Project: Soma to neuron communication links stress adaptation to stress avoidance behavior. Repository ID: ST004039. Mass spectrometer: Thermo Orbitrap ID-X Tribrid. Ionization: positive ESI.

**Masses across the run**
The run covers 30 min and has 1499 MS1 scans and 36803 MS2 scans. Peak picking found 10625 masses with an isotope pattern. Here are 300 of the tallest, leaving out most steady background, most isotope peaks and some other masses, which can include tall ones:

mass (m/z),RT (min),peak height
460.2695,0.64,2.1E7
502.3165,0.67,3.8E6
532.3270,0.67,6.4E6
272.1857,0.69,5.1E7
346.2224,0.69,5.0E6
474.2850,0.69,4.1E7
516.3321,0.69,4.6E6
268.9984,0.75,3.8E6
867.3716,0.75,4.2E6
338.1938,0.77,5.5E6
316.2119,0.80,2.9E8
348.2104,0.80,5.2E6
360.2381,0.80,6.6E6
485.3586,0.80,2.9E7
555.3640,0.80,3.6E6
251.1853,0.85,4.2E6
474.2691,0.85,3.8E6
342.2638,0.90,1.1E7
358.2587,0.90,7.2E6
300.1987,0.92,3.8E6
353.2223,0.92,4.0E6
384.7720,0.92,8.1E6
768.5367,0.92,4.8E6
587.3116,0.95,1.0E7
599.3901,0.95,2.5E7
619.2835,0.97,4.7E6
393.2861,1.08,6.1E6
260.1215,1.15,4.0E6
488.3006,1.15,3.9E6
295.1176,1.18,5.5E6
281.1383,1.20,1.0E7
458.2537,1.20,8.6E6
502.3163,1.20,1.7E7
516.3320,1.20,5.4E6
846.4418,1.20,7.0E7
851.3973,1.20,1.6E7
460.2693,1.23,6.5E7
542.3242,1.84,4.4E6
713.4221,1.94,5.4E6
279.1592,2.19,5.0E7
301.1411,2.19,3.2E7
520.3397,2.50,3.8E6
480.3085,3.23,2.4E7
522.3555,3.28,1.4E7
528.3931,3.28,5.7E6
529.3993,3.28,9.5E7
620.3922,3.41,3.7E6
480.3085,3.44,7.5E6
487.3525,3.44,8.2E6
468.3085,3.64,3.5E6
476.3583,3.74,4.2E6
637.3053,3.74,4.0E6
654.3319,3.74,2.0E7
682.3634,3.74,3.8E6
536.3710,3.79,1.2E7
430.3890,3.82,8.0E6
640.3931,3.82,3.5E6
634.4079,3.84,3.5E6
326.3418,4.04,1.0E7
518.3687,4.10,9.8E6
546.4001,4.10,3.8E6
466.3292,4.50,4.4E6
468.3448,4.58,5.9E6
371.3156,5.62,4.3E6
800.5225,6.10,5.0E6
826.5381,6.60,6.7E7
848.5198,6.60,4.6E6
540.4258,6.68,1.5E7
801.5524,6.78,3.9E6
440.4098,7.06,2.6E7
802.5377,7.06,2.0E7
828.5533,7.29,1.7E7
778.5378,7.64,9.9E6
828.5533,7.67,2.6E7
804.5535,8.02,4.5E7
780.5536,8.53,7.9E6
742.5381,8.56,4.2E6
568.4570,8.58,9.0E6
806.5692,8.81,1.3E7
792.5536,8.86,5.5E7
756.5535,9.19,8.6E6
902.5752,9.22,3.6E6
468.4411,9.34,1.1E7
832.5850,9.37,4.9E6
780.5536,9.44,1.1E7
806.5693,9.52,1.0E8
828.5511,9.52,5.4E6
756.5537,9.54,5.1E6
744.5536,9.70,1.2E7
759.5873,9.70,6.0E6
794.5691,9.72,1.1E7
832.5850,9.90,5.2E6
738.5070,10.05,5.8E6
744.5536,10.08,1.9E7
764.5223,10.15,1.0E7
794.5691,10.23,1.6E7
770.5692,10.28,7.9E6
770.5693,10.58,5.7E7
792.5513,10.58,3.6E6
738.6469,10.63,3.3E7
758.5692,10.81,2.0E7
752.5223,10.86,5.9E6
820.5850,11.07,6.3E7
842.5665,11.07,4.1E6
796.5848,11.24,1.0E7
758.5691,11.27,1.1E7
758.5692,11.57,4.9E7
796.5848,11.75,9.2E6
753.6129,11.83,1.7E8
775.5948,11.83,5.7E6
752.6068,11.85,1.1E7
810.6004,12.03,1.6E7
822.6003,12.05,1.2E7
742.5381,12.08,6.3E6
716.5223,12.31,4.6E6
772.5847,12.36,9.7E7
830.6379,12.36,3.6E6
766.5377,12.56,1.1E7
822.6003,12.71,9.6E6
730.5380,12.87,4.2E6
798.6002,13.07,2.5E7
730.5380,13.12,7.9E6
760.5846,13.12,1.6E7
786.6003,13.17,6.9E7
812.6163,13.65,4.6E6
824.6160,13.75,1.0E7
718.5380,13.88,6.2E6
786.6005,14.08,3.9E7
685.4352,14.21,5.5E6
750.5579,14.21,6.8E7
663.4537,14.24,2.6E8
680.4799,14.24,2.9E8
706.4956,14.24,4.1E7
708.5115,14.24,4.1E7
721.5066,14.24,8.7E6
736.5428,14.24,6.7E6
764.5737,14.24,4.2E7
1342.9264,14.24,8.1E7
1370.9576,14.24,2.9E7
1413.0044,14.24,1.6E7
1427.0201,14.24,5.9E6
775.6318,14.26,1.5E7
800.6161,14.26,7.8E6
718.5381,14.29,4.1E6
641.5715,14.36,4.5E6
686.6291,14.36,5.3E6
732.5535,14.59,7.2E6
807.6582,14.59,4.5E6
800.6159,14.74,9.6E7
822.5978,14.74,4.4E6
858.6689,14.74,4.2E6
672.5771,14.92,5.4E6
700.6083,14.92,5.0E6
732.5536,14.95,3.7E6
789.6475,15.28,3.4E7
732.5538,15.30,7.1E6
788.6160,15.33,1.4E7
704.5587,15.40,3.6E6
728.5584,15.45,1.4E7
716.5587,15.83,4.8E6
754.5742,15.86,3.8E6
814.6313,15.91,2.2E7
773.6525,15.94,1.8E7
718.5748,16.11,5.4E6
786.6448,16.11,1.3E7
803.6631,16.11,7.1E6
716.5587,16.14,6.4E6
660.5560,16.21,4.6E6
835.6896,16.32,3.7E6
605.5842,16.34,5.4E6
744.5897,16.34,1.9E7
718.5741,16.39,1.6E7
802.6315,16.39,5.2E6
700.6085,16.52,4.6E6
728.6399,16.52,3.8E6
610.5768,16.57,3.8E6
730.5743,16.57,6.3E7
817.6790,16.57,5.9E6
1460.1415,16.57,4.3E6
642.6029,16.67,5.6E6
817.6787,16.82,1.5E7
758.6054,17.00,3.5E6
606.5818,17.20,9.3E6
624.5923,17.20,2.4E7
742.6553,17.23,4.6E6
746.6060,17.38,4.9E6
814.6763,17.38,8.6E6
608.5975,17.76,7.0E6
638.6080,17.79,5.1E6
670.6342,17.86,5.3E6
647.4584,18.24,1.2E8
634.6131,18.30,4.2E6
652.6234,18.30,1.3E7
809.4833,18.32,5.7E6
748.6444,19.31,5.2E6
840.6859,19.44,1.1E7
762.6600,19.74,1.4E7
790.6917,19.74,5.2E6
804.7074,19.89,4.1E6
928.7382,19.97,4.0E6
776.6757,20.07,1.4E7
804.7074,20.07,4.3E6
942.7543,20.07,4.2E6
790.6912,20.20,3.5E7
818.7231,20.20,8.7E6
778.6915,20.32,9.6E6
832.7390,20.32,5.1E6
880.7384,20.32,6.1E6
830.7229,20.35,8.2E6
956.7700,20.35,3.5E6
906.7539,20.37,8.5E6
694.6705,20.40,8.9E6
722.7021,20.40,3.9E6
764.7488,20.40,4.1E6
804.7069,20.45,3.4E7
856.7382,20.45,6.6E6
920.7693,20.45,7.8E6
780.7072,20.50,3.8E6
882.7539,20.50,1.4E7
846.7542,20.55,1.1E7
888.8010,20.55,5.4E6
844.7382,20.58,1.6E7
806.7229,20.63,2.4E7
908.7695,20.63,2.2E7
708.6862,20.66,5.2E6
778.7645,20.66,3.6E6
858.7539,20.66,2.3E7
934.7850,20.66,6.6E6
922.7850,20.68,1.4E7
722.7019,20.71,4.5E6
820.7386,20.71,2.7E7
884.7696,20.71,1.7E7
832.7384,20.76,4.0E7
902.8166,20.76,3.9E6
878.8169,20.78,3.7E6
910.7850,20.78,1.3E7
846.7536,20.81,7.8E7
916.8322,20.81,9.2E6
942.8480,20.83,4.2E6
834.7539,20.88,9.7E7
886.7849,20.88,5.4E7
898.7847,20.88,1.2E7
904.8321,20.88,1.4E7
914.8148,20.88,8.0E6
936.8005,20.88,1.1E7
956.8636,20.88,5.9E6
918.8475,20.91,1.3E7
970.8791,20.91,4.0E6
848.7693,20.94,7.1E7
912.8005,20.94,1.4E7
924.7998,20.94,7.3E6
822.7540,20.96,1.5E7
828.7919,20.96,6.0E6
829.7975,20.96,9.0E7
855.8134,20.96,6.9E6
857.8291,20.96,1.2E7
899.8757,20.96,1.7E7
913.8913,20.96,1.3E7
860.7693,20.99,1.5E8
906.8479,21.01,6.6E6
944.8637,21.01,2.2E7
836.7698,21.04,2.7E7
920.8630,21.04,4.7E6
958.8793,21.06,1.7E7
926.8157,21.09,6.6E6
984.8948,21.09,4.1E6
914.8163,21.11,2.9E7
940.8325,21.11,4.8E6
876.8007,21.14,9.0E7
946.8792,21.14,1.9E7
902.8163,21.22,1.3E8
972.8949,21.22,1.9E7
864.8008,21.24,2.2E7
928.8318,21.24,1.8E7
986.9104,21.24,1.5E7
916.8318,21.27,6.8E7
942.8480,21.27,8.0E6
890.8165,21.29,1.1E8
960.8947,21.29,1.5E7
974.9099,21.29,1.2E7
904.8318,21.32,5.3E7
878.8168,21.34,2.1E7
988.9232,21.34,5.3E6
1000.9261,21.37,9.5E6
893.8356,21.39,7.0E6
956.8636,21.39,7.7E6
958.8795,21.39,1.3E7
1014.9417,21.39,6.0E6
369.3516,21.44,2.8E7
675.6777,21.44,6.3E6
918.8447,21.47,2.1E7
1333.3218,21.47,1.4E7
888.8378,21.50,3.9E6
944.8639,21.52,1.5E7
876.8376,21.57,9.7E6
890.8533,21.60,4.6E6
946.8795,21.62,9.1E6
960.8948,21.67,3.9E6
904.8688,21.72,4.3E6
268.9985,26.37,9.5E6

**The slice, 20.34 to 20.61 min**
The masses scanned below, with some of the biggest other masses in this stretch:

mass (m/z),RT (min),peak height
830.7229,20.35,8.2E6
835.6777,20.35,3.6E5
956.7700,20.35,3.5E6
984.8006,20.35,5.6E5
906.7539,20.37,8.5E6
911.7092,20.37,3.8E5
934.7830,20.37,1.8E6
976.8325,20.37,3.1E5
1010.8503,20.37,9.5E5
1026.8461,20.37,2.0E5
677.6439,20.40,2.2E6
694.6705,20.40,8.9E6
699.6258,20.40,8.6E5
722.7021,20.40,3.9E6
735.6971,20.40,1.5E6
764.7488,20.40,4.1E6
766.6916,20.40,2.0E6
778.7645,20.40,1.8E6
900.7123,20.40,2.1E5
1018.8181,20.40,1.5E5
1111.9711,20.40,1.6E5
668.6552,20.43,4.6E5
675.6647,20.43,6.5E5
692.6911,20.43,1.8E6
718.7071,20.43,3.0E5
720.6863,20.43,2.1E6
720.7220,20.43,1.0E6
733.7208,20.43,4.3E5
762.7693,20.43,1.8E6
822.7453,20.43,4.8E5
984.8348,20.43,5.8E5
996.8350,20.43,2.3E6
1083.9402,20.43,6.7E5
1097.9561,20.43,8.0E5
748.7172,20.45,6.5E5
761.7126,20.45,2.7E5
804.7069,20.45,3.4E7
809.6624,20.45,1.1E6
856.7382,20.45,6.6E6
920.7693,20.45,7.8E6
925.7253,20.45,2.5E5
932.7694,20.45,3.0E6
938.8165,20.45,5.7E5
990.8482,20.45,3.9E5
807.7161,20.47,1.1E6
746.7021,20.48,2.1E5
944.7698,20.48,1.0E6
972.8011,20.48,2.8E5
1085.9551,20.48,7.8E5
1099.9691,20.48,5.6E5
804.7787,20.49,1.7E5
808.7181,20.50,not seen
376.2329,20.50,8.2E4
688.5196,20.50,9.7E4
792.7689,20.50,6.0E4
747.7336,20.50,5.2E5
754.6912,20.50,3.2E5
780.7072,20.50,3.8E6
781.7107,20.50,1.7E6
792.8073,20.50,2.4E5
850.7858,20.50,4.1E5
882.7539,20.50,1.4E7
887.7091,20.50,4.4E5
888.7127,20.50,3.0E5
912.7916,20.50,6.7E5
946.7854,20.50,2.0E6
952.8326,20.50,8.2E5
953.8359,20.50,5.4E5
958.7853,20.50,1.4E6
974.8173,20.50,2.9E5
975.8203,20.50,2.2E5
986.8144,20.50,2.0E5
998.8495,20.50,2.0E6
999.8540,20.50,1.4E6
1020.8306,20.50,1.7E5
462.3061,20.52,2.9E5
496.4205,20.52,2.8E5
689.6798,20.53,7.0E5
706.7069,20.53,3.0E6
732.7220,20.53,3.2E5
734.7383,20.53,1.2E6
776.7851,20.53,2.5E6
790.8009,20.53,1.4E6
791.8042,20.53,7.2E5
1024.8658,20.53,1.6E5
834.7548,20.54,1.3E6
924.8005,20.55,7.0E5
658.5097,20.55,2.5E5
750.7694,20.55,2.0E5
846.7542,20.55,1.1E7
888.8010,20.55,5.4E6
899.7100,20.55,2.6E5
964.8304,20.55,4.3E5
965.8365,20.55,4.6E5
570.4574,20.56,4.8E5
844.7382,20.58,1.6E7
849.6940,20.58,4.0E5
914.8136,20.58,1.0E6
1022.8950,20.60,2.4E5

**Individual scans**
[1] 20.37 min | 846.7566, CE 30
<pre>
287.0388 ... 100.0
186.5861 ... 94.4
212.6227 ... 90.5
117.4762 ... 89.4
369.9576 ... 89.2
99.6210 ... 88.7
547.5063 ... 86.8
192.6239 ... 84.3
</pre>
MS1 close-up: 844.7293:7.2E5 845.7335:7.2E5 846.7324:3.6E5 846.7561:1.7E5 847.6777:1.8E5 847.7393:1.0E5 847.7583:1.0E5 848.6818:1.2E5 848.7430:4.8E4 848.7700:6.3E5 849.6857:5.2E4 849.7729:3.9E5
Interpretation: Best ion formula, uncertain: C53H100NO6+. This scan alone may not settle the call. Much of the strong signal is not assigned to this ion. The spectrum may be mixed.

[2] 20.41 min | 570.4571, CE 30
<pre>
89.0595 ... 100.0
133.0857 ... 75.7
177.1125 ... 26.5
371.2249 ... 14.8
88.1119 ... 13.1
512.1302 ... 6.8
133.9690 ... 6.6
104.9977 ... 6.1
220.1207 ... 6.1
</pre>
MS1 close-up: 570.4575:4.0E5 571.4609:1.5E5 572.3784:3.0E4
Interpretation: Likely formula C29H60O9 ([M+NH4]+, ion C29H64NO9+). Class: Organooxygen compounds.
Possible structures for C29H60O9 [M+NH4]+ (probability):
0.26 CCCCCCCCCCCC(C)OCCOCCOCCOCCOCCOCCOCCOCCO
0.14 CCCCCCCCCCCCCOCCOCCOCCOCCOCCOCCOCCOCCO
0.04 CCCCCCCCCCC(CC)OCCOCCOCCOCCOCCOCCOCCOCCO (in silico)
0.03 CCCCCCC(CCCCCC)OCCOCCOCCOCCOCCOCCOCCOCCO (in silico)
0.53 other
Fragment ions:
89.0595 C4H9O2+
133.0857 C6H13O3+
177.1125 C8H17O4+

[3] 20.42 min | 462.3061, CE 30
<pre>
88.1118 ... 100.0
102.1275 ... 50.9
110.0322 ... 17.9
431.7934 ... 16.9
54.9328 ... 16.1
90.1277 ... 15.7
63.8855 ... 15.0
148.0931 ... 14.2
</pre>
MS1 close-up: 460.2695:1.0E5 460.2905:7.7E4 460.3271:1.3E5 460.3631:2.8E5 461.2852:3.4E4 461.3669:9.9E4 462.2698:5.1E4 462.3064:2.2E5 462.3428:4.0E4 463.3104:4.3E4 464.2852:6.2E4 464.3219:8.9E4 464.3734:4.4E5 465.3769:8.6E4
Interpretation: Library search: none. Candidate ion formulas, none certain: C23H44NO8+, score 0.44. Small ions: 102.1275 C6H16N+, 88.1118 C5H14N+.

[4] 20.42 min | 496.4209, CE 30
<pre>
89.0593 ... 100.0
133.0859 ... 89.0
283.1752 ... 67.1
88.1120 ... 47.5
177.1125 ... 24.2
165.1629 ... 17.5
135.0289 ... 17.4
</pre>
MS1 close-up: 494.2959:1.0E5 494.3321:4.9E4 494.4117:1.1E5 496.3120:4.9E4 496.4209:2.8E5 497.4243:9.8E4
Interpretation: Composition C26H58NO7+; not identified further.
Fragment ions:
135.0289 C4H7O5+
165.1629 C12H21+
283.1752 C12H27O7+

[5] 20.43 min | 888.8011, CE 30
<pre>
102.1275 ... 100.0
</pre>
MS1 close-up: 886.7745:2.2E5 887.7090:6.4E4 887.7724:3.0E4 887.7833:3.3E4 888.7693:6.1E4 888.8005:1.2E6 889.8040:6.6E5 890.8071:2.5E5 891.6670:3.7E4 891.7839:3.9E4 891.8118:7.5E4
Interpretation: Composition C56H106NO6+; not identified further. Class: Glycerolipids.

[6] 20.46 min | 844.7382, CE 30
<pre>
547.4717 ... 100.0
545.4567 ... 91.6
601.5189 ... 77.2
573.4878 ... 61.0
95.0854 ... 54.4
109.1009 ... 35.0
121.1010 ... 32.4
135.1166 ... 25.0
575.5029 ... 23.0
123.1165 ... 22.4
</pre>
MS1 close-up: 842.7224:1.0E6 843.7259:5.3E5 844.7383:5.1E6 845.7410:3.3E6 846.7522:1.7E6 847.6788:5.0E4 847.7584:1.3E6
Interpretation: [M+NH4]+ of TG 50:4, C53H94O6 (rule-based lipid annotation).
Fragment ions:
95.0854 C7H11+
109.1009 C8H13+
121.1010 C9H13+
123.1165 C9H15+
135.1166 C10H15+
545.4567 C35H61O4+
547.4717 C35H63O4+
573.4878 C37H65O4+
575.5029 C37H67O4+
601.5189 C39H69O4+

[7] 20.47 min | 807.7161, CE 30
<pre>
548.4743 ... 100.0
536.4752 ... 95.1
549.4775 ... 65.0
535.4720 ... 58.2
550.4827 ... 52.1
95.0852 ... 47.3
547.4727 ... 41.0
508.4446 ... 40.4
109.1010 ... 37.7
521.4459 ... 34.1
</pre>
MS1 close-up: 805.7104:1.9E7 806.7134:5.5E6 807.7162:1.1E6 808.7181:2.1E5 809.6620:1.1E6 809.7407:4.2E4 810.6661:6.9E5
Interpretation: Best ion formula, uncertain: C49H95N2O6+. Another ion of the same compound would help confirm this.
Fragment ions:
95.0852 C7H11+
109.1010 C8H13+
535.4720 C34H63O4+
547.4727 C35H63O4+
550.4827 C34H64NO4+

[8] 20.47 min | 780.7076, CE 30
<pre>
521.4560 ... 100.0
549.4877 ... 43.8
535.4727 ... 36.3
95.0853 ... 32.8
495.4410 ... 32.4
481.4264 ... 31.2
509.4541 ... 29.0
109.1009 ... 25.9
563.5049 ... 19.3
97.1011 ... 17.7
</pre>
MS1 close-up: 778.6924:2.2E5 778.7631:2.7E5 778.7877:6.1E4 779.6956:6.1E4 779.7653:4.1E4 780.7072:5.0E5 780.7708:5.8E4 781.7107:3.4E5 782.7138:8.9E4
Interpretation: [M+NH4]+ of TG 45:1, C48H90O6 (rule-based lipid annotation).
Fragment ions:
95.0853 C7H11+
97.1011 C7H13+
109.1009 C8H13+
495.4410 C31H59O4+
521.4560 C33H61O4+
535.4727 C34H63O4+
549.4877 C35H65O4+

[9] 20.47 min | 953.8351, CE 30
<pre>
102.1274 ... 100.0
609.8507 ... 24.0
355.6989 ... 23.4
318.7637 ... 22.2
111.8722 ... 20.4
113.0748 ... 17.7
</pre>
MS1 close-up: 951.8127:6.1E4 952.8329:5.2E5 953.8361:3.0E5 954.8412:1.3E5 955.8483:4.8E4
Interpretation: Best ion formula, uncertain: C61H110NO6+. What was isolated is the M+1 isotope of that ion.

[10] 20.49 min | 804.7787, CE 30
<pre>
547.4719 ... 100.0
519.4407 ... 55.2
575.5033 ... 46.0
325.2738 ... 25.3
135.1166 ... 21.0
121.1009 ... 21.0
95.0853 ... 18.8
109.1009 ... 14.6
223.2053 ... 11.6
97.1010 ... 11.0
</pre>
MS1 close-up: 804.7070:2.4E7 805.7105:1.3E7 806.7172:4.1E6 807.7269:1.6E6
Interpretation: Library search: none. No confident formula. Small ions: 135.1166 C10H15+, 121.1009 C9H13+, 109.1009 C8H13+, 97.1010 C7H13+, 95.0853 C7H11+. The spectrum may be mixed.

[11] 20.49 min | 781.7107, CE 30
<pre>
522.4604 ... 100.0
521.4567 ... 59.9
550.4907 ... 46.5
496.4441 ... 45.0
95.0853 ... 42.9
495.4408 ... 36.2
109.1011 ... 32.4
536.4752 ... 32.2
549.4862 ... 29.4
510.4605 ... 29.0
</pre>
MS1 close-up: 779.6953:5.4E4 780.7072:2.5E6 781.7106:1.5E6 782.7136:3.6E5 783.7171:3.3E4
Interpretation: Composition C48H94NO6+; not identified further. Class: Glycerolipids. What was isolated is the M+1 isotope of that ion.

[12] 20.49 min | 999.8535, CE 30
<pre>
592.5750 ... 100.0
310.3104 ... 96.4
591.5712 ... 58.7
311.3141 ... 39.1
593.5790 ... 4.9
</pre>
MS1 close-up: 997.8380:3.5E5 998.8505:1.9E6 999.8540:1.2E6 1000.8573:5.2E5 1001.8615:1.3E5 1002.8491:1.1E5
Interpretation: Best ion formula, uncertain: C59H117NO8P+. What was isolated is the M+1 isotope of that ion.

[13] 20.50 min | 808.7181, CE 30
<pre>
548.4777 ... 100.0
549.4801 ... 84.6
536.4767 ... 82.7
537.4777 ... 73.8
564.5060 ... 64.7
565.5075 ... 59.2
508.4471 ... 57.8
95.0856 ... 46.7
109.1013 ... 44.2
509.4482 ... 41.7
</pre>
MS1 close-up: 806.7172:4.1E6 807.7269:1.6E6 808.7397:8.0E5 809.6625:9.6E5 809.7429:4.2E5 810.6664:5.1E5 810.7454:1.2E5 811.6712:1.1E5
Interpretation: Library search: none. No confident formula. Small ions: 109.1013 C8H13+, 95.0856 C7H11+.

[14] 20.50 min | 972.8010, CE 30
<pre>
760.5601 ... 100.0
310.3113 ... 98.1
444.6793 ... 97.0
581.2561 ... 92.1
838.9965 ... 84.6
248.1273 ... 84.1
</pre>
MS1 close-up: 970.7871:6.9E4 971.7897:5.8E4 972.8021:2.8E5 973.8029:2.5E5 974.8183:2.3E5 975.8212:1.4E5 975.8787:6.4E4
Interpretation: Best ion formula, uncertain: C63H106NO6+.

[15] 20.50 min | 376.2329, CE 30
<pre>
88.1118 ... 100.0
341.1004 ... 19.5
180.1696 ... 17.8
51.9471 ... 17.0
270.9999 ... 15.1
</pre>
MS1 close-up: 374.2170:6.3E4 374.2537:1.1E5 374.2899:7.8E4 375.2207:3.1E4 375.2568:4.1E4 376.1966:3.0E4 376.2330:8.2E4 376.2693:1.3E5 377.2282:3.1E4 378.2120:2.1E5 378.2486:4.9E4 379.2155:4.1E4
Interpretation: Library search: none. Candidate ion formulas, none certain: C18H34NO7+, score 0.08. Small ions: 88.1118 C5H14N+. The spectrum may be mixed.

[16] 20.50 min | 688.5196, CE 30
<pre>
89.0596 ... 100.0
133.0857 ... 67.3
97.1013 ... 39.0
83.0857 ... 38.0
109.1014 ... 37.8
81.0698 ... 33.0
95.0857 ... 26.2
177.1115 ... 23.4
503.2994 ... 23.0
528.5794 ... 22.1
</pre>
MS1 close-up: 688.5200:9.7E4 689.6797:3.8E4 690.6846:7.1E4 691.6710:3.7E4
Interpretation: Best ion formula, uncertain: C34H74NO12+. This scan alone may not settle the call.
Possible structures for C34H70O12 [M+NH4]+ (probability):
0.11 CCCCCCCCCCCCOCCOCCOCCOCCOCCOCCOCCOCCOCCOCCOCCO
0.89 other
Fragment ions:
81.0698 C6H9+
83.0857 C6H11+
89.0596 C4H9O2+
95.0857 C7H11+
97.1013 C7H13+
109.1014 C8H13+
133.0857 C6H13O3+
177.1115 C8H17O4+

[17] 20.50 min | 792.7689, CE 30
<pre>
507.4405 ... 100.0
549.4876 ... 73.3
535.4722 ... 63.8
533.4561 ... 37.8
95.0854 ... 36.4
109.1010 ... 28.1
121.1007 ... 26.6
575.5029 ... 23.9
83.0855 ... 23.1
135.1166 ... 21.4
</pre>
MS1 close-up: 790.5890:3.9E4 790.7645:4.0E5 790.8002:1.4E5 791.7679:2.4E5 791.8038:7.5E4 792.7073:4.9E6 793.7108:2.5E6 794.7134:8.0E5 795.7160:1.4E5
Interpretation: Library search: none. No confident formula. Small ions: 135.1166 C10H15+, 121.1007 C9H13+, 109.1010 C8H13+, 95.0854 C7H11+, 83.0855 C6H11+. The spectrum may be mixed.

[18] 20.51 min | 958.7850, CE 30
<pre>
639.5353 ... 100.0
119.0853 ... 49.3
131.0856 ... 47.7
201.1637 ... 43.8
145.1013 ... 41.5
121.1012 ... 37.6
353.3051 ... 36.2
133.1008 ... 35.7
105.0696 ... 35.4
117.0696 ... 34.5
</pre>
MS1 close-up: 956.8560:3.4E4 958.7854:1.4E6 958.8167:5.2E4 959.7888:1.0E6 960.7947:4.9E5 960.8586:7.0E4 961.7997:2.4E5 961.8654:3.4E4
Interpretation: Likely formula C62H100O6 ([M+NH4]+, ion C62H104NO6+). Class: Glycerolipids.
Fragment ions:
105.0696 C8H9+
117.0696 C9H9+
119.0853 C9H11+
121.1012 C9H13+
131.0856 C10H11+
133.1008 C10H13+
145.1013 C11H13+
201.1637 C15H21+
353.3051 C22H41O3+
639.5353 C42H71O4+

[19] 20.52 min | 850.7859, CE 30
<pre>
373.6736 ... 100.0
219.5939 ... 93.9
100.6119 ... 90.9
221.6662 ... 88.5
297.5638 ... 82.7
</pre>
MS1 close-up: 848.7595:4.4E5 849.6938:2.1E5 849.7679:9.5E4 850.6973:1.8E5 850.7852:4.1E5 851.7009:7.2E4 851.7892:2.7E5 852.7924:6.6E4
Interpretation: Best ion formula, uncertain: C53H104NO6+. This scan alone may not settle the call.

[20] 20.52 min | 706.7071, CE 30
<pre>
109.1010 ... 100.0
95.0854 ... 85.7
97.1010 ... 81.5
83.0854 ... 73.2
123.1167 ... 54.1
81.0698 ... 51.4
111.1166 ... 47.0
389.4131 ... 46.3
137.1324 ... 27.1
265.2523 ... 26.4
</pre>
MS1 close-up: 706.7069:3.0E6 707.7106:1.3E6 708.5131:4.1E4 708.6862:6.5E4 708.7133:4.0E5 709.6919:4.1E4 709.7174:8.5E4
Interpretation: Likely formula C46H88O3 ([M+NH4]+, ion C46H92NO3+).
Fragment ions:
81.0698 C6H9+
83.0854 C6H11+
95.0854 C7H11+
97.1010 C7H13+
109.1010 C8H13+
111.1166 C8H15+
123.1167 C9H15+
137.1324 C10H17+
265.2523 C18H33O+
389.4131 C28H53+

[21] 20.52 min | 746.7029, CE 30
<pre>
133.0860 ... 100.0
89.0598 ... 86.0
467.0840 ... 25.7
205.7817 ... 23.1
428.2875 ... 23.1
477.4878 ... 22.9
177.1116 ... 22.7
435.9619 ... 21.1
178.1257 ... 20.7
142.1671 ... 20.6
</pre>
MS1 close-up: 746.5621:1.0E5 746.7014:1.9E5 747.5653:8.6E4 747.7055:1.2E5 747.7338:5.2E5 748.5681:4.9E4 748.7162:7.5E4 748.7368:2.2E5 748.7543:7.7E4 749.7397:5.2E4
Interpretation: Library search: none. No confident formula. Small ions: 133.0860 C6H13O3+, 89.0598 C4H9O2+.

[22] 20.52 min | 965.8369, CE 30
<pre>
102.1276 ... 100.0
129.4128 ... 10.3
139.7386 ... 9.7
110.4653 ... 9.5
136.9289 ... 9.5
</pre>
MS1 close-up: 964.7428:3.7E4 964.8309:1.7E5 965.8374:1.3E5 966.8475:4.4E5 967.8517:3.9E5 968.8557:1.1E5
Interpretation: Best ion formula, uncertain: C62H110NO6+. What was isolated is the M+1 isotope of that ion.

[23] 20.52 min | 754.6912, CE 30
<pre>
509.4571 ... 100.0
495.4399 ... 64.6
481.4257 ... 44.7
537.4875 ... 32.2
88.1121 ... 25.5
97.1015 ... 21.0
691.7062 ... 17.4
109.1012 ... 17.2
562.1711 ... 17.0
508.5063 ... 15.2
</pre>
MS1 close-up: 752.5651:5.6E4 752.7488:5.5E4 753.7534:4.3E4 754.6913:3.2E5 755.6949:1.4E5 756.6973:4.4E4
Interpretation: Composition C46H92NO6+; not identified further. Class: Glycerolipids.
Fragment ions:
97.1015 C7H13+
109.1012 C8H13+
481.4257 C30H57O4+
495.4399 C31H59O4+
509.4571 C32H61O4+
537.4875 C34H65O4+

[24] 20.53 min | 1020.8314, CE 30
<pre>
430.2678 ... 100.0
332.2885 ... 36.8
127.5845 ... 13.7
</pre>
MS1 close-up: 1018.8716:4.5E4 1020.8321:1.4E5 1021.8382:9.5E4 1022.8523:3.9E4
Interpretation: [M+Na]+ of C59H116NO8P; a weak lead is CCCCCCCCC=CCCCCCCCCOCC(COP(=O)(O)OCCNC(=O)CCCCCCCCCCCCCCCCC)OC(=O)CCCCCCCCCCCCCCCCC or something close to it. Another ion of the same compound would help confirm this.
Fragment ions:
430.2678 C20H42NNaO5P+

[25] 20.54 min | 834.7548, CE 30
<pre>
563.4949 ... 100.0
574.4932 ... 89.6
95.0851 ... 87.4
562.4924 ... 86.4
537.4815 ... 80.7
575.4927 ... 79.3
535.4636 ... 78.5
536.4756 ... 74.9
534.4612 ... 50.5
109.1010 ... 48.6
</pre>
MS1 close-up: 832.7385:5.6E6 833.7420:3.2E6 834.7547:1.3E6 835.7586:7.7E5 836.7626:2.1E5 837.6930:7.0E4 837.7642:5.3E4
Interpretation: Composition C52H100NO6+; not identified further.

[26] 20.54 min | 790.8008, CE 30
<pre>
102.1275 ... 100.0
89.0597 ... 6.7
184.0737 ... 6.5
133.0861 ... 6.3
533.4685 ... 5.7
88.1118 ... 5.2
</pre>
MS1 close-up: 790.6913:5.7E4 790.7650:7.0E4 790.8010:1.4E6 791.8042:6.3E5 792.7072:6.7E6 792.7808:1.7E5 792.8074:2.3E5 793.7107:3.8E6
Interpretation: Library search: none. No confident formula. Small ions: 133.0861 C6H13O3+, 102.1275 C6H16N+, 89.0597 C4H9O2+, 88.1118 C5H14N+.

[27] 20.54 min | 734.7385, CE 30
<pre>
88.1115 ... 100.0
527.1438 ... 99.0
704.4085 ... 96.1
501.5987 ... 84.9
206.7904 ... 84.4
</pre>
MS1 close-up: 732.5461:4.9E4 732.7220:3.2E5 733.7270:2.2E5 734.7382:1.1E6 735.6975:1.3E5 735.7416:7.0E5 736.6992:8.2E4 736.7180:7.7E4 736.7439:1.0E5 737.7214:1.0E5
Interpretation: Best ion formula, uncertain: C48H96NO3+. Another ion of the same compound would help confirm this. Much of the strong signal is not assigned to this ion.

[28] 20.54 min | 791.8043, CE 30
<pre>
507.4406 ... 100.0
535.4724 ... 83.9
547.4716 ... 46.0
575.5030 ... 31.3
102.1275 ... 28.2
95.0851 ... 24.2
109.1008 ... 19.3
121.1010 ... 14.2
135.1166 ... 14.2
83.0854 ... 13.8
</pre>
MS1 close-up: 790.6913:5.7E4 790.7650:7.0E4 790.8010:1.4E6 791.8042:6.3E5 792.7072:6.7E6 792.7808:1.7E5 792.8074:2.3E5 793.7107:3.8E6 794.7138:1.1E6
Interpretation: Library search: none. No confident formula. Small ions: 135.1166 C10H15+, 121.1010 C9H13+, 109.1008 C8H13+, 102.1275 C6H16N+, 95.0851 C7H11+, 83.0854 C6H11+.

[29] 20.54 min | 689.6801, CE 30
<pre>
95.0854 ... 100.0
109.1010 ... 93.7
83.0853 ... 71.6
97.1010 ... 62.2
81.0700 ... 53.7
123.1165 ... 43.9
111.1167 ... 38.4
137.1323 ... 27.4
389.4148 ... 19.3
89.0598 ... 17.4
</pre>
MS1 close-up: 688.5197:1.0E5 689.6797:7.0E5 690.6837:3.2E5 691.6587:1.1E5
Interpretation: Comes out with scan 20, and together they fit one molecule, C46H88O3, as [M+NH4]+ there and [M+H]+ here. So this ion is probably C46H89O3+.
Fragment ions:
81.0700 C6H9+
83.0853 C6H11+
95.0854 C7H11+
97.1010 C7H13+
109.1010 C8H13+
111.1167 C8H15+
123.1165 C9H15+
137.1323 C10H17+

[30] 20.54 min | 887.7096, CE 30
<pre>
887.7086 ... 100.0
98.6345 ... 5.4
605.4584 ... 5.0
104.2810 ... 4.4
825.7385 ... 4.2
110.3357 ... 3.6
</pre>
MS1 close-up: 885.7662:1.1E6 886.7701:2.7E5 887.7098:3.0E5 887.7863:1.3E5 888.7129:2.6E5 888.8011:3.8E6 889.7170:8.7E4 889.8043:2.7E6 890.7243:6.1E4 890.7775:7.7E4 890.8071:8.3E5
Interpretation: Best ion formula, uncertain: C56H96NaO6+. This scan alone may not settle the call.

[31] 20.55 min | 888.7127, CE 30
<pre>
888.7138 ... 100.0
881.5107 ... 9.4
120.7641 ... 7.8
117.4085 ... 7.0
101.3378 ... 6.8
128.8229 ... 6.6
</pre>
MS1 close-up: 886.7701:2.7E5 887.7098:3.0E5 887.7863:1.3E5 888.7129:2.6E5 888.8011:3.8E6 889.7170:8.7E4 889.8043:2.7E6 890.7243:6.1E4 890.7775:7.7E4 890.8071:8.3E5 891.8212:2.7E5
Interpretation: Best ion formula, uncertain: C56H96NaO6+. What was isolated is the M+1 isotope of that ion. The spectrum may be mixed.

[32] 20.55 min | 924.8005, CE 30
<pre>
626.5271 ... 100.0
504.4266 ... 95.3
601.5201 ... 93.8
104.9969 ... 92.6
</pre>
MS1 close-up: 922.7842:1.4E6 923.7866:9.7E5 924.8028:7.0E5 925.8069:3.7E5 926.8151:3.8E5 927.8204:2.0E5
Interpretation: Composition C57H107NNaO6+; not identified further. Another ion of the same compound would help confirm this.

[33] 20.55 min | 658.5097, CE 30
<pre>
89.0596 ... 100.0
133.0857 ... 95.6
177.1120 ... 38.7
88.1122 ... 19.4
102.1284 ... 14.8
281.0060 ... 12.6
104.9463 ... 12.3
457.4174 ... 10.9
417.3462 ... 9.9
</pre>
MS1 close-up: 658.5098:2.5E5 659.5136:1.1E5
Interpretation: Best ion formula, uncertain: C33H72NO11+. Class: Organooxygen compounds.
Possible structures for C33H68O11 [M+NH4]+ (probability):
0.16 C13-Alcohol-10-ethoxylate, CCCCCCCCCCCCCOCCOCCOCCOCCOCCOCCOCCOCCOCCOCCO
0.84 other
Fragment ions:
89.0596 C4H9O2+
133.0857 C6H13O3+
177.1120 C8H17O4+

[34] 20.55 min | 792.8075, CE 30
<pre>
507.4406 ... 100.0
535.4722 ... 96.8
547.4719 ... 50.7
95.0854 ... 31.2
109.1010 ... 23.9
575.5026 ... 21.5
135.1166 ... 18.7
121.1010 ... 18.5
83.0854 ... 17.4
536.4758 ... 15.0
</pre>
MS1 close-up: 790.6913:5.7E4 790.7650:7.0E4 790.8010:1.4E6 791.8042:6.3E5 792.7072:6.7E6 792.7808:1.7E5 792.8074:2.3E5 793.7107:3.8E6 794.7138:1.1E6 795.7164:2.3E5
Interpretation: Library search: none. No confident formula. Small ions: 135.1166 C10H15+, 121.1010 C9H13+, 109.1010 C8H13+, 95.0854 C7H11+, 83.0854 C6H11+. The spectrum may be mixed.

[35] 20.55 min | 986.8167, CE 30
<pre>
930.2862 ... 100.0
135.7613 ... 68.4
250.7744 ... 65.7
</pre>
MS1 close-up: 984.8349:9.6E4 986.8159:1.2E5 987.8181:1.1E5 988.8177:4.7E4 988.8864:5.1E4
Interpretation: Best ion formula, uncertain: C64H108NO6+. This scan alone may not settle the call. Much of the strong signal is not assigned to this ion.

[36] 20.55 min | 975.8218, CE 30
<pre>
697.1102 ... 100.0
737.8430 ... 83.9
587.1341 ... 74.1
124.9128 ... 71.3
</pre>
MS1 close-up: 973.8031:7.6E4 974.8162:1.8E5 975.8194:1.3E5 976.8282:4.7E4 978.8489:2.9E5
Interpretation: Best ion formula, uncertain: C63H108NO6+. What was isolated is the M+1 isotope of that ion.

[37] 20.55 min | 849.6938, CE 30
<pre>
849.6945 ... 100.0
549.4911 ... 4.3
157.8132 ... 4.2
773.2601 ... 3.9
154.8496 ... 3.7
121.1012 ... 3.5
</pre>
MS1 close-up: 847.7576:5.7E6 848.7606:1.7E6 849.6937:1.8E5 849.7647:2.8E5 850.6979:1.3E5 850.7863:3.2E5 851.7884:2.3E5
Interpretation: Appears at about the same time as scan 6, and the two masses fit one molecule, C53H94O6, as [M+NH4]+ there and [M+Na]+ here. So this ion is probably C53H94NaO6+.

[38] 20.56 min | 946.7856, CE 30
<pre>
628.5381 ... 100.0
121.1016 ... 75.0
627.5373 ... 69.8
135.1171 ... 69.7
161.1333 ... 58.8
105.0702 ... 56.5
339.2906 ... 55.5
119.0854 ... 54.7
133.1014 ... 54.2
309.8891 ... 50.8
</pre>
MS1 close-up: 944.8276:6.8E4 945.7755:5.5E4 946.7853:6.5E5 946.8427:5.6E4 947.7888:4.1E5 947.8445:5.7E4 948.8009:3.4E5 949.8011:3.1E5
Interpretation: Composition C61H104NO6+; not identified further. Class: Glycerolipids.
Fragment ions:
105.0702 C8H9+
119.0854 C9H11+
121.1016 C9H13+
133.1014 C10H13+
135.1171 C10H15+
339.2906 C24H37N+•
627.5373 C44H69NO+•

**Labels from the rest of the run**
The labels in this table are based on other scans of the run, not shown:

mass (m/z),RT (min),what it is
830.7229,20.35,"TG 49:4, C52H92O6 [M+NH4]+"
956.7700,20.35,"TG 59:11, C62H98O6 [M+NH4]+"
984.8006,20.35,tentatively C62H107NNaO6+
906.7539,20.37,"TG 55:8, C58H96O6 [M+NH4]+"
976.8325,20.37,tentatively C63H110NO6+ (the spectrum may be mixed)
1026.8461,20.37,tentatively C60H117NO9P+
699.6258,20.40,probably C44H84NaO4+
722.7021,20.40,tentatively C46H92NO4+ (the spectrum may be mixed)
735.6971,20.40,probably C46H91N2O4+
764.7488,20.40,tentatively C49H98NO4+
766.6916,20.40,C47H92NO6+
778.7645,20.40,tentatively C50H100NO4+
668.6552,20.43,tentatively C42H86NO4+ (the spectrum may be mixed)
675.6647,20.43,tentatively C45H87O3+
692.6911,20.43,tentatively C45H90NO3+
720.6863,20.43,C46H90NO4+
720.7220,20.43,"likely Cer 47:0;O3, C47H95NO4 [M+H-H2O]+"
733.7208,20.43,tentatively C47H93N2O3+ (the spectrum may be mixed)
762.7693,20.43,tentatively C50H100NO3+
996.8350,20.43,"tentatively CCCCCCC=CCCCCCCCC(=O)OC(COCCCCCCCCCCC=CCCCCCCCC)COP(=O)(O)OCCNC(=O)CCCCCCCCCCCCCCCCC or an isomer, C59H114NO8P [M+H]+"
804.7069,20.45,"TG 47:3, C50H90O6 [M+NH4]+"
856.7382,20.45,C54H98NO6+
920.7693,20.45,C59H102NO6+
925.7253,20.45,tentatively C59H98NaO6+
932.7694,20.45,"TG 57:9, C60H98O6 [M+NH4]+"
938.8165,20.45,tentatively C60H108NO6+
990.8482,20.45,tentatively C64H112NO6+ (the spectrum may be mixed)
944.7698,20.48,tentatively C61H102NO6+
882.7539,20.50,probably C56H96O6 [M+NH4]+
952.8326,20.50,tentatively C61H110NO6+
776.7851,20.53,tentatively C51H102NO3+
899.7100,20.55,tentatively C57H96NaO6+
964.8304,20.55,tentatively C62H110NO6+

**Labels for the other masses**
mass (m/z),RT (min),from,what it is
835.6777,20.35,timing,probably [M+Na]+ of the molecule that gives 830.7229 (TG 49:4)
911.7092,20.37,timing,probably [M+Na]+ of the molecule that gives 906.7539 (TG 55:8)
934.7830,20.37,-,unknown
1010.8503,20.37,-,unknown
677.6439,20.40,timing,probably [M+H]+ of the molecule that gives 699.6258 (C44H84O4)
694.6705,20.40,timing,probably [M+NH4]+ of the molecule that gives 699.6258 (C44H84O4)
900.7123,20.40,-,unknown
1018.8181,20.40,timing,probably [M+Na]+ of the molecule that gives 996.8350 (C59H114NO8P)
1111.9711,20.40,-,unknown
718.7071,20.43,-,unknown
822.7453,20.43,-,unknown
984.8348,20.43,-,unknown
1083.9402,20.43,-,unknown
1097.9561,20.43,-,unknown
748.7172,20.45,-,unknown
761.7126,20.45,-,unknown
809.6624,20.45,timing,probably [M+Na]+ of the molecule that gives 804.7069 (TG 47:3)
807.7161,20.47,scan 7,tentatively C49H95N2O6+
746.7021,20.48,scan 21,unknown
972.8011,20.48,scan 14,tentatively C63H106NO6+
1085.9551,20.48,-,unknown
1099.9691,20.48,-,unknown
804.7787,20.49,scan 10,unknown
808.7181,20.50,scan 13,unknown
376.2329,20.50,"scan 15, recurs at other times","unknown (perhaps background, or a peak's tail)"
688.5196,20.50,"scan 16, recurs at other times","tentatively C34H74NO12+ (perhaps background, or a peak's tail)"
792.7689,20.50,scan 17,unknown
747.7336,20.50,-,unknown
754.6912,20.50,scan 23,C46H92NO6+
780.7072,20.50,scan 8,"TG 45:1, C48H90O6 [M+NH4]+"
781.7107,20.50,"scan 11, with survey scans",probably an isotope peak of 780.7072
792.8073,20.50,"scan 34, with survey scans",probably an isotope peak of 790.8009
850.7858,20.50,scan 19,tentatively C53H104NO6+
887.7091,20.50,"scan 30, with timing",probably [M+Na]+ of the molecule that gives 882.7539 (C56H96O6)
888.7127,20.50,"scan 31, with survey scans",probably an isotope peak of 887.7091
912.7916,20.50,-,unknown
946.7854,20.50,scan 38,C61H104NO6+
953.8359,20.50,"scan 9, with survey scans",probably an isotope peak of 952.8326
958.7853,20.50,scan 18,probably C62H100O6 [M+NH4]+
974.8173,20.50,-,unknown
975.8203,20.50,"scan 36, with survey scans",probably an isotope peak of 974.8173
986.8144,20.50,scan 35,tentatively C64H108NO6+ (the spectrum may be mixed)
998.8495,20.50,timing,probably [M+H]+ of the molecule that gives 1020.8306 (C59H116NO8P)
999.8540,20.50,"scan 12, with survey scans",probably an isotope peak of 998.8495
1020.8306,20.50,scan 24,"tentatively CCCCCCCCC=CCCCCCCCCOCC(COP(=O)(O)OCCNC(=O)CCCCCCCCCCCCCCCCC)OC(=O)CCCCCCCCCCCCCCCCC or an isomer, C59H116NO8P [M+Na]+"
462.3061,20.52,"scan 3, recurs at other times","unknown (perhaps background, or a peak's tail)"
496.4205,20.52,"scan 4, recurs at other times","C26H58NO7+ (perhaps background, or a peak's tail)"
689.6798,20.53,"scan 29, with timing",probably [M+H]+ of the molecule that gives 706.7069 (C46H88O3)
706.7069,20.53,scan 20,probably C46H88O3 [M+NH4]+
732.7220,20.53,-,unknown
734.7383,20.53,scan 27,tentatively C48H96NO3+ (the spectrum may be mixed)
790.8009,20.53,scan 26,unknown
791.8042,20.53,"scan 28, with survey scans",probably an isotope peak of 790.8009
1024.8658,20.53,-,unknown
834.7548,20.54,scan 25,probably C52H100NO6+
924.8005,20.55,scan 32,probably C57H107NNaO6+
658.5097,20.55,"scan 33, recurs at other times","tentatively C33H72NO11+ (perhaps background, or a peak's tail)"
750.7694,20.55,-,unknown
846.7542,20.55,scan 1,tentatively C53H100NO6+ (the spectrum may be mixed)
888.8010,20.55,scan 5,C56H106NO6+
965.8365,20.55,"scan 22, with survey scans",probably an isotope peak of 964.8304
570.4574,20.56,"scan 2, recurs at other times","probably C29H60O9 [M+NH4]+ (perhaps background, or a peak's tail)"
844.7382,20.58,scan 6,"TG 50:4, C53H94O6 [M+NH4]+"
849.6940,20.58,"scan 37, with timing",probably [M+Na]+ of the molecule that gives 844.7382 (TG 50:4)
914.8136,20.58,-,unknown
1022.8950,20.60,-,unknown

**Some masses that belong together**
- At 20.35 min, 2 masses probably come from one molecule, TG 49:4 (C52H92O6): 830.7229 [M+NH4]+ and 835.6777 [M+Na]+.
- At 20.37 min, 2 masses probably come from one molecule, TG 55:8 (C58H96O6): 906.7539 [M+NH4]+ and 911.7092 [M+Na]+.
- At 20.40 min, 3 masses probably come from one molecule, C44H84O4: 699.6258 [M+Na]+, 677.6439 [M+H]+ and 694.6705 [M+NH4]+.
- At 20.43 min, 2 masses probably come from one molecule, tentatively CCCCCCC=CCCCCCCCC(=O)OC(COCCCCCCCCCCC=CCCCCCCCC)COP(=O)(O)OCCNC(=O)CCCCCCCCCCCCCCCCC or an isomer (C59H114NO8P): 996.8350 [M+H]+ and 1018.8181 [M+Na]+.
- At 20.45 min, 2 masses probably come from one molecule, TG 47:3 (C50H90O6): 804.7069 [M+NH4]+ and 809.6624 [M+Na]+.
- At 20.50 min, 2 masses probably come from one molecule, tentatively CCCCCCCCC=CCCCCCCCCOCC(COP(=O)(O)OCCNC(=O)CCCCCCCCCCCCCCCCC)OC(=O)CCCCCCCCCCCCCCCCC or an isomer (C59H116NO8P): 1020.8306 [M+Na]+ and 998.8495 [M+H]+.
- At 20.50 min, 2 masses probably come from one molecule, C56H96O6: 882.7539 [M+NH4]+ and 887.7091 [M+Na]+.
- At 20.53 min, 2 masses probably come from one molecule, C46H88O3: 706.7069 [M+NH4]+ and 689.6798 [M+H]+.
- At 20.58 min, 2 masses probably come from one molecule, TG 50:4 (C53H94O6): 844.7382 [M+NH4]+ and 849.6940 [M+Na]+.